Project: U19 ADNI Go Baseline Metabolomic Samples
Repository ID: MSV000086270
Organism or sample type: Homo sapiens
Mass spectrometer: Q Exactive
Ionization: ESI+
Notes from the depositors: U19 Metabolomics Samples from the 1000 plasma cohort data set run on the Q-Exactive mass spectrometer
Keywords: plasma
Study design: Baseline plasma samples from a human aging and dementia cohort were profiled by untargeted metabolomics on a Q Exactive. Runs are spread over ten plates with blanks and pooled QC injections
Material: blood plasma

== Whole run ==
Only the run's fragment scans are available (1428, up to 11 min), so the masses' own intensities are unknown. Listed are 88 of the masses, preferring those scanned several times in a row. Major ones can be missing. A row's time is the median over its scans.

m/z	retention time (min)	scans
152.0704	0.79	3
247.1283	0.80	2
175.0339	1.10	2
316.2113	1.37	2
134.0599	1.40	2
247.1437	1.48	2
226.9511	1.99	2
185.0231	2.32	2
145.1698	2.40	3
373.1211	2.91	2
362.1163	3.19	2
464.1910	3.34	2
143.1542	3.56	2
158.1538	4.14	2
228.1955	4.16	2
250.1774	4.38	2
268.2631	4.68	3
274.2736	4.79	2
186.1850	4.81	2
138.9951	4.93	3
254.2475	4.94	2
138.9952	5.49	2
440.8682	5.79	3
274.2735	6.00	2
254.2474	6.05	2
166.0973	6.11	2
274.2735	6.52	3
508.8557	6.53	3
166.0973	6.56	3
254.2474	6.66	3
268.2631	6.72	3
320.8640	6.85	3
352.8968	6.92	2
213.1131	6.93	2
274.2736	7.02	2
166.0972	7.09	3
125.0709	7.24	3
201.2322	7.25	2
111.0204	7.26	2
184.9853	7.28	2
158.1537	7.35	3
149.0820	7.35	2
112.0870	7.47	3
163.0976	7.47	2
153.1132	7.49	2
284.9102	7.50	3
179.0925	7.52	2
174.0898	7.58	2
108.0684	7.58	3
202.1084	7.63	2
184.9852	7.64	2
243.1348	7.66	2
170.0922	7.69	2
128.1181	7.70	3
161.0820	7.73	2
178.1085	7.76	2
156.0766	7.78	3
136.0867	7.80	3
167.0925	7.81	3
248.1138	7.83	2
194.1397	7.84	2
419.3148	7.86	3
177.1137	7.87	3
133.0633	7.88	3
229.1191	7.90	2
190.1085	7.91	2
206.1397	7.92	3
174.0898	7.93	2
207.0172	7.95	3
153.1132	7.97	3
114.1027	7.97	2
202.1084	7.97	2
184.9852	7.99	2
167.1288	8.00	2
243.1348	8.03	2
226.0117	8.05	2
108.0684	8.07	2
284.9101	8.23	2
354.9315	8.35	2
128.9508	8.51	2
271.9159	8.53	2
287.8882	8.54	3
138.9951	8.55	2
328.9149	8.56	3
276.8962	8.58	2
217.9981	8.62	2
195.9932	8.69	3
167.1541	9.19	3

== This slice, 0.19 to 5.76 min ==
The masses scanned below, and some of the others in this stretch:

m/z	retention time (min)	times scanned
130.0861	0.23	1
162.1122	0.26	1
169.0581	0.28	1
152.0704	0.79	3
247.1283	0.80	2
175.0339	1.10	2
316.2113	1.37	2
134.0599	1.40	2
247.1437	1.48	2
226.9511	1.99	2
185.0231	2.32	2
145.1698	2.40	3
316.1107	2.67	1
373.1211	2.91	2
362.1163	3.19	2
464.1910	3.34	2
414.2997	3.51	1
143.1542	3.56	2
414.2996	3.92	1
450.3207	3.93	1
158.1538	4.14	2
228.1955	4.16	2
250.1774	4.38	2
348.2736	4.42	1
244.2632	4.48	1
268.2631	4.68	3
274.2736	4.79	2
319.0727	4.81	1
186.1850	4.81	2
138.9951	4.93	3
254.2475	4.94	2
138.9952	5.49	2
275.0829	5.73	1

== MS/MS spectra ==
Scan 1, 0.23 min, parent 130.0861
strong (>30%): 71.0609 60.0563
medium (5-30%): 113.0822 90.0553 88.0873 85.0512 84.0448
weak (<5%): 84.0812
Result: Likely formula C6H11NO2 ([M+H]+, ion C6H12NO2+). Likely class: Carboxylic acids and derivatives.
Candidates for C6H11NO2 [M+H]+, with the chance of each: 0.15 Pipecolic acid, O=C(O)C1CCCCN1; 0.08 cycloleucine, NC1(C(=O)O)CCCC1; 0.77 something else
Assigned peaks: 84.0448 C4H6NO+ loss of C2H6O; 90.0553 C3H8NO2+ loss of C3H4

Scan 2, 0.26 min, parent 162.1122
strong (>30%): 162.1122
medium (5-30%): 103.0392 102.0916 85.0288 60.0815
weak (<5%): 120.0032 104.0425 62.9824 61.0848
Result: Ion formula C7H16NO3+; adduct and structure open.
Assigned peaks: 60.0815 C3H10N+; 85.0288 C4H5O2+; 102.0916 C5H12NO+ loss of C2H4O2; 103.0392 C4H7O3+ loss of C3H9N; 162.1122 C7H16NO3+ precursor

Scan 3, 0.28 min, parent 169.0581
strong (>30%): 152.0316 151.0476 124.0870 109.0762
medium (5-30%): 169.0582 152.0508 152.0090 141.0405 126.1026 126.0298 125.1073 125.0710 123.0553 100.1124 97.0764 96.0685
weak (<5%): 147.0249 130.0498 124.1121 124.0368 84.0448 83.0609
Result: Best structure, with high confidence: Glutamine, NC(=O)CCC(N)C(=O)O (C5H10N2O3, [M+Na]+). Likely class: Carboxylic acids and derivatives.
Candidates for C5H10N2O3 [M+Na]+, with the chance of each: 0.93 Glutamine, NC(=O)CCC(N)C(=O)O; 0.07 something else
Assigned peaks: 124.0368 C4H7NNaO2+ loss of CH3NO; 151.0476 C5H8N2NaO2+ loss of H2O; 152.0316 C5H7NNaO3+ loss of NH3; 169.0582 C5H10N2NaO3+ precursor

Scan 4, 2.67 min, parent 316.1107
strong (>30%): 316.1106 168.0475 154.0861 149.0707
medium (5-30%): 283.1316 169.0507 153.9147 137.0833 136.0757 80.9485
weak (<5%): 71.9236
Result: Tentative: Omeprazole 4-desmethylthioether (C16H17N3O2S, [M+H]+), COc1ccc2[nH]c(SCc3[nH]cc(C)c(=O)c3C)nc2c1, or a close isomer. Belongs to Organoheterocyclic compounds > Benzimidazoles.
Assigned peaks: 136.0757 C8H10NO+; 137.0833 C8H11NO+•; 149.0707 C8H9N2O+; 168.0475 C8H10NOS+; 283.1316 C16H17N3O2+•; 316.1106 C16H18N3O2S+ precursor

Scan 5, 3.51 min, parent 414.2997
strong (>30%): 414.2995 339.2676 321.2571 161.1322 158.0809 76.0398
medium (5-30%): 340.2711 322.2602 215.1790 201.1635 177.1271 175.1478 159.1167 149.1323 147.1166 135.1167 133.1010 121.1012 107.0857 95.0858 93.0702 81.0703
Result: Ion formula C26H40NO3+; adduct and structure open. Likely class: Steroids and steroid derivatives.
Assigned peaks: 76.0398 C2H6NO2+; 81.0703 C6H9+; 93.0702 C7H9+; 95.0858 C7H11+; 107.0857 C8H11+; 121.1012 C9H13+; 133.1010 C10H13+; 135.1167 C10H15+; 147.1166 C11H15+; 149.1323 C11H17+; 158.0809 C7H12NO3+; 159.1167 C12H15+; 161.1322 C12H17+; 175.1478 C13H19+; 177.1271 C12H17O+; 201.1635 C15H21+; 215.1790 C16H23+; 321.2571 C24H33+ loss of C2H7NO3; 339.2676 C24H35O+ loss of C2H5NO2; 414.2995 C26H40NO3+ precursor

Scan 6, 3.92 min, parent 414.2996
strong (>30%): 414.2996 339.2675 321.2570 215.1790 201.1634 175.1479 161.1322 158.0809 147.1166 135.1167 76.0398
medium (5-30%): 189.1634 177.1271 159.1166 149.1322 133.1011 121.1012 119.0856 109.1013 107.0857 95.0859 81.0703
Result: Ion formula C26H40NO3+; adduct and structure open. Likely class: Steroids and steroid derivatives. Possibly formed in the source.
Assigned peaks: 76.0398 C2H6NO2+; 81.0703 C6H9+; 95.0859 C7H11+; 107.0857 C8H11+; 109.1013 C8H13+; 119.0856 C9H11+; 121.1012 C9H13+; 133.1011 C10H13+; 135.1167 C10H15+; 147.1166 C11H15+; 149.1322 C11H17+; 158.0809 C7H12NO3+; 159.1166 C12H15+; 161.1322 C12H17+; 175.1479 C13H19+; 177.1271 C12H17O+; 189.1634 C14H21+; 201.1634 C15H21+; 215.1790 C16H23+; 321.2570 C24H33+ loss of C2H7NO3; 339.2675 C24H35O+ loss of C2H5NO2; 414.2996 C26H40NO3+ precursor

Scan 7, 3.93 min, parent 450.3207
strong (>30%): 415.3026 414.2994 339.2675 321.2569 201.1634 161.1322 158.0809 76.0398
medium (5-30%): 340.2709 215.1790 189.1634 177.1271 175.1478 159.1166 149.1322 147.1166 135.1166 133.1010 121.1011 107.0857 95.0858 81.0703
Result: [M+H]+ of Glycoursodeoxycholic acid (C26H43NO5); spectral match. CC(CCC(=O)NCC(=O)O)C1CCC2C3C(O)CC4CC(O)CCC4(C)C3CCC12C The isomer glycodeoxycholic acid (CC(CCC(=O)NCC(=O)O)C1CCC2C3CCC4CC(O)CCC4(C)C3CC(O)C12C) fits about as well. (Steroids and steroid derivatives).
Assigned peaks: 76.0398 C2H6NO2+; 81.0703 C6H9+; 95.0858 C7H11+; 107.0857 C8H11+; 121.1011 C9H13+; 133.1010 C10H13+; 135.1166 C10H15+; 147.1166 C11H15+; 149.1322 C11H17+; 158.0809 C7H12NO3+; 159.1166 C12H15+; 161.1322 C12H17+; 175.1478 C13H19+; 177.1271 C12H17O+; 189.1634 C14H21+; 201.1634 C15H21+; 215.1790 C16H23+; 321.2569 C24H33+; 339.2675 C24H35O+; 414.2994 C26H40NO3+ loss of 2 H2O

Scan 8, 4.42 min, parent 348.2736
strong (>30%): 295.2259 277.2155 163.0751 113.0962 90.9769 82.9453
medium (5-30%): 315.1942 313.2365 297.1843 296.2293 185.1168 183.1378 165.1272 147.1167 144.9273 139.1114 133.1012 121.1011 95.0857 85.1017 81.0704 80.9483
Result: Likely formula C18H34O5 ([M+NH4]+, ion C18H38NO5+). Likely class: Fatty Acyls.
Assigned peaks: 81.0704 C6H9+; 85.1017 C6H13+; 95.0857 C7H11+; 113.0962 C7H13O+; 121.1011 C9H13+; 133.1012 C10H13+; 139.1114 C9H15O+; 147.1167 C11H15+; 163.0751 C10H11O2+; 165.1272 C11H17O+; 183.1378 C11H19O2+; 185.1168 C10H17O3+; 277.2155 C18H29O2+; 295.2259 C18H31O3+ loss of 2 H2O + NH3; 313.2365 C18H33O4+ loss of H2O + NH3

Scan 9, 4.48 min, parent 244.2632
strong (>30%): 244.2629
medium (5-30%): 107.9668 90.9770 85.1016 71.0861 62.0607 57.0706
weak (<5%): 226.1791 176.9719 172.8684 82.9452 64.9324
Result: Likely formula C15H33NO ([M+H]+, ion C15H34NO+).
Candidates for C15H33NO [M+H]+, with the chance of each: 0.50 2-(tridecan-2-ylamino)ethanol, CCCCCCCCCCCC(C)NCCO; 0.05 2-tridecoxyethanamine, CCCCCCCCCCCCCOCCN; 0.45 something else
Assigned peaks: 57.0706 C4H9+; 62.0607 C2H8NO+; 71.0861 C5H11+; 85.1016 C6H13+; 244.2629 C15H34NO+ precursor

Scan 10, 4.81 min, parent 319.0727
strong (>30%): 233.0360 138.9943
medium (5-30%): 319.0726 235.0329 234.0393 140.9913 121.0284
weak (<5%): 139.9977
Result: Putatively Fenofibric acid (C17H15ClO4, [M+H]+): CC(C)(Oc1ccc(C(=O)c2ccc(Cl)cc2)cc1)C(=O)O. Belongs to Benzene and substituted derivatives.
Assigned peaks: 121.0284 C7H5O2+; 138.9943 C7H4ClO+ from *C(=O)c1ccc(Cl)cc1; 233.0360 C13H10ClO2+ from *Oc1ccc(C(=O)c2ccc(Cl)cc2)cc1; 319.0726 C17H16ClO4+ precursor

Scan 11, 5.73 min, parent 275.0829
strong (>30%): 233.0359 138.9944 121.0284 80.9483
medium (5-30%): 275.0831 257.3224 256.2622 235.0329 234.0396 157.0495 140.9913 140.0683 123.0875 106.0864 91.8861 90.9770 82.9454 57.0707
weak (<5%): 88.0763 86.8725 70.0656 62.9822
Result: Likely formula C16H15ClO2 ([M+H]+, ion C16H16ClO2+). Likely class: Benzene and substituted derivatives.
Candidates for C16H15ClO2 [M+H]+, with the chance of each: 0.18 (4-chlorophenyl)-(4-propan-2-yloxyphenyl)methanone, CC(C)Oc1ccc(C(=O)c2ccc(Cl)cc2)cc1; 0.08 (2-chlorophenyl)-(4-propan-2-yloxyphenyl)methanone, CC(C)Oc1ccc(C(=O)c2ccccc2Cl)cc1; 0.07 (3-chlorophenyl)-(4-propan-2-yloxyphenyl)methanone, CC(C)Oc1ccc(C(=O)c2cccc(Cl)c2)cc1; 0.67 something else
Assigned peaks: 57.0707 C4H9+; 121.0284 C7H5O2+; 138.9944 C7H4ClO+; 233.0359 C13H10ClO2+ loss of C3H6; 275.0831 C16H16ClO2+ precursor

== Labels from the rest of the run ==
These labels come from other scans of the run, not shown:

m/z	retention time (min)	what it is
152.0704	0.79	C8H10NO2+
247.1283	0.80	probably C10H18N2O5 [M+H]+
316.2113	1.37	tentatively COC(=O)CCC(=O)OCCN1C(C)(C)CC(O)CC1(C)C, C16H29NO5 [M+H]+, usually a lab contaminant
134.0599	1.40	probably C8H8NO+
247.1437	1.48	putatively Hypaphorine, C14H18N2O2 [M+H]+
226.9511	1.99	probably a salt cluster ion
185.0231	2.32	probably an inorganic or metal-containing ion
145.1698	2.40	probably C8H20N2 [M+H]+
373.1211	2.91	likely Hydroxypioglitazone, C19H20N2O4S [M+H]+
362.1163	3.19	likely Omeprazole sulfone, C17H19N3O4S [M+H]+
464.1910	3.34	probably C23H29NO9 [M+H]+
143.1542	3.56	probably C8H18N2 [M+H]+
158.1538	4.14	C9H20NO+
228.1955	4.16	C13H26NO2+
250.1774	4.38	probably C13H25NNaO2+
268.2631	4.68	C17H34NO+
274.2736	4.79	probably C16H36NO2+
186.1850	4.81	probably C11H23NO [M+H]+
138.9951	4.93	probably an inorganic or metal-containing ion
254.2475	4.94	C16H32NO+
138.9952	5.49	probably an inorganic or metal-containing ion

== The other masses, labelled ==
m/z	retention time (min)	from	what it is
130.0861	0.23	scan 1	probably C6H11NO2 [M+H]+
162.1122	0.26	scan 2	C7H16NO3+
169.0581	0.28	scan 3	Glutamine, C5H10N2O3 [M+Na]+
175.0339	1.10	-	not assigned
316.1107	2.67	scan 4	tentatively Omeprazole 4-desmethylthioether or an isomer, C16H17N3O2S [M+H]+
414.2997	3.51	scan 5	C26H40NO3+
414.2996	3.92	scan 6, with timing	probably [M+H-2H2O]+ of the molecule that gives 450.3207 (putatively Glycoursodeoxycholic acid or an isomer)
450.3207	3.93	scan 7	putatively Glycoursodeoxycholic acid or an isomer, C26H43NO5 [M+H]+
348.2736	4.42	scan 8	probably C18H34O5 [M+NH4]+
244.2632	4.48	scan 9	probably C15H33NO [M+H]+
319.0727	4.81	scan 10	putatively Fenofibric acid, C17H15ClO4 [M+H]+
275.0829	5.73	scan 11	probably C16H15ClO2 [M+H]+

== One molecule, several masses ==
- At 3.93 min, 2 masses probably come from one molecule, putatively Glycoursodeoxycholic acid or an isomer (C26H43NO5): 450.3207 [M+H]+ and 414.2996 [M+H-2H2O]+.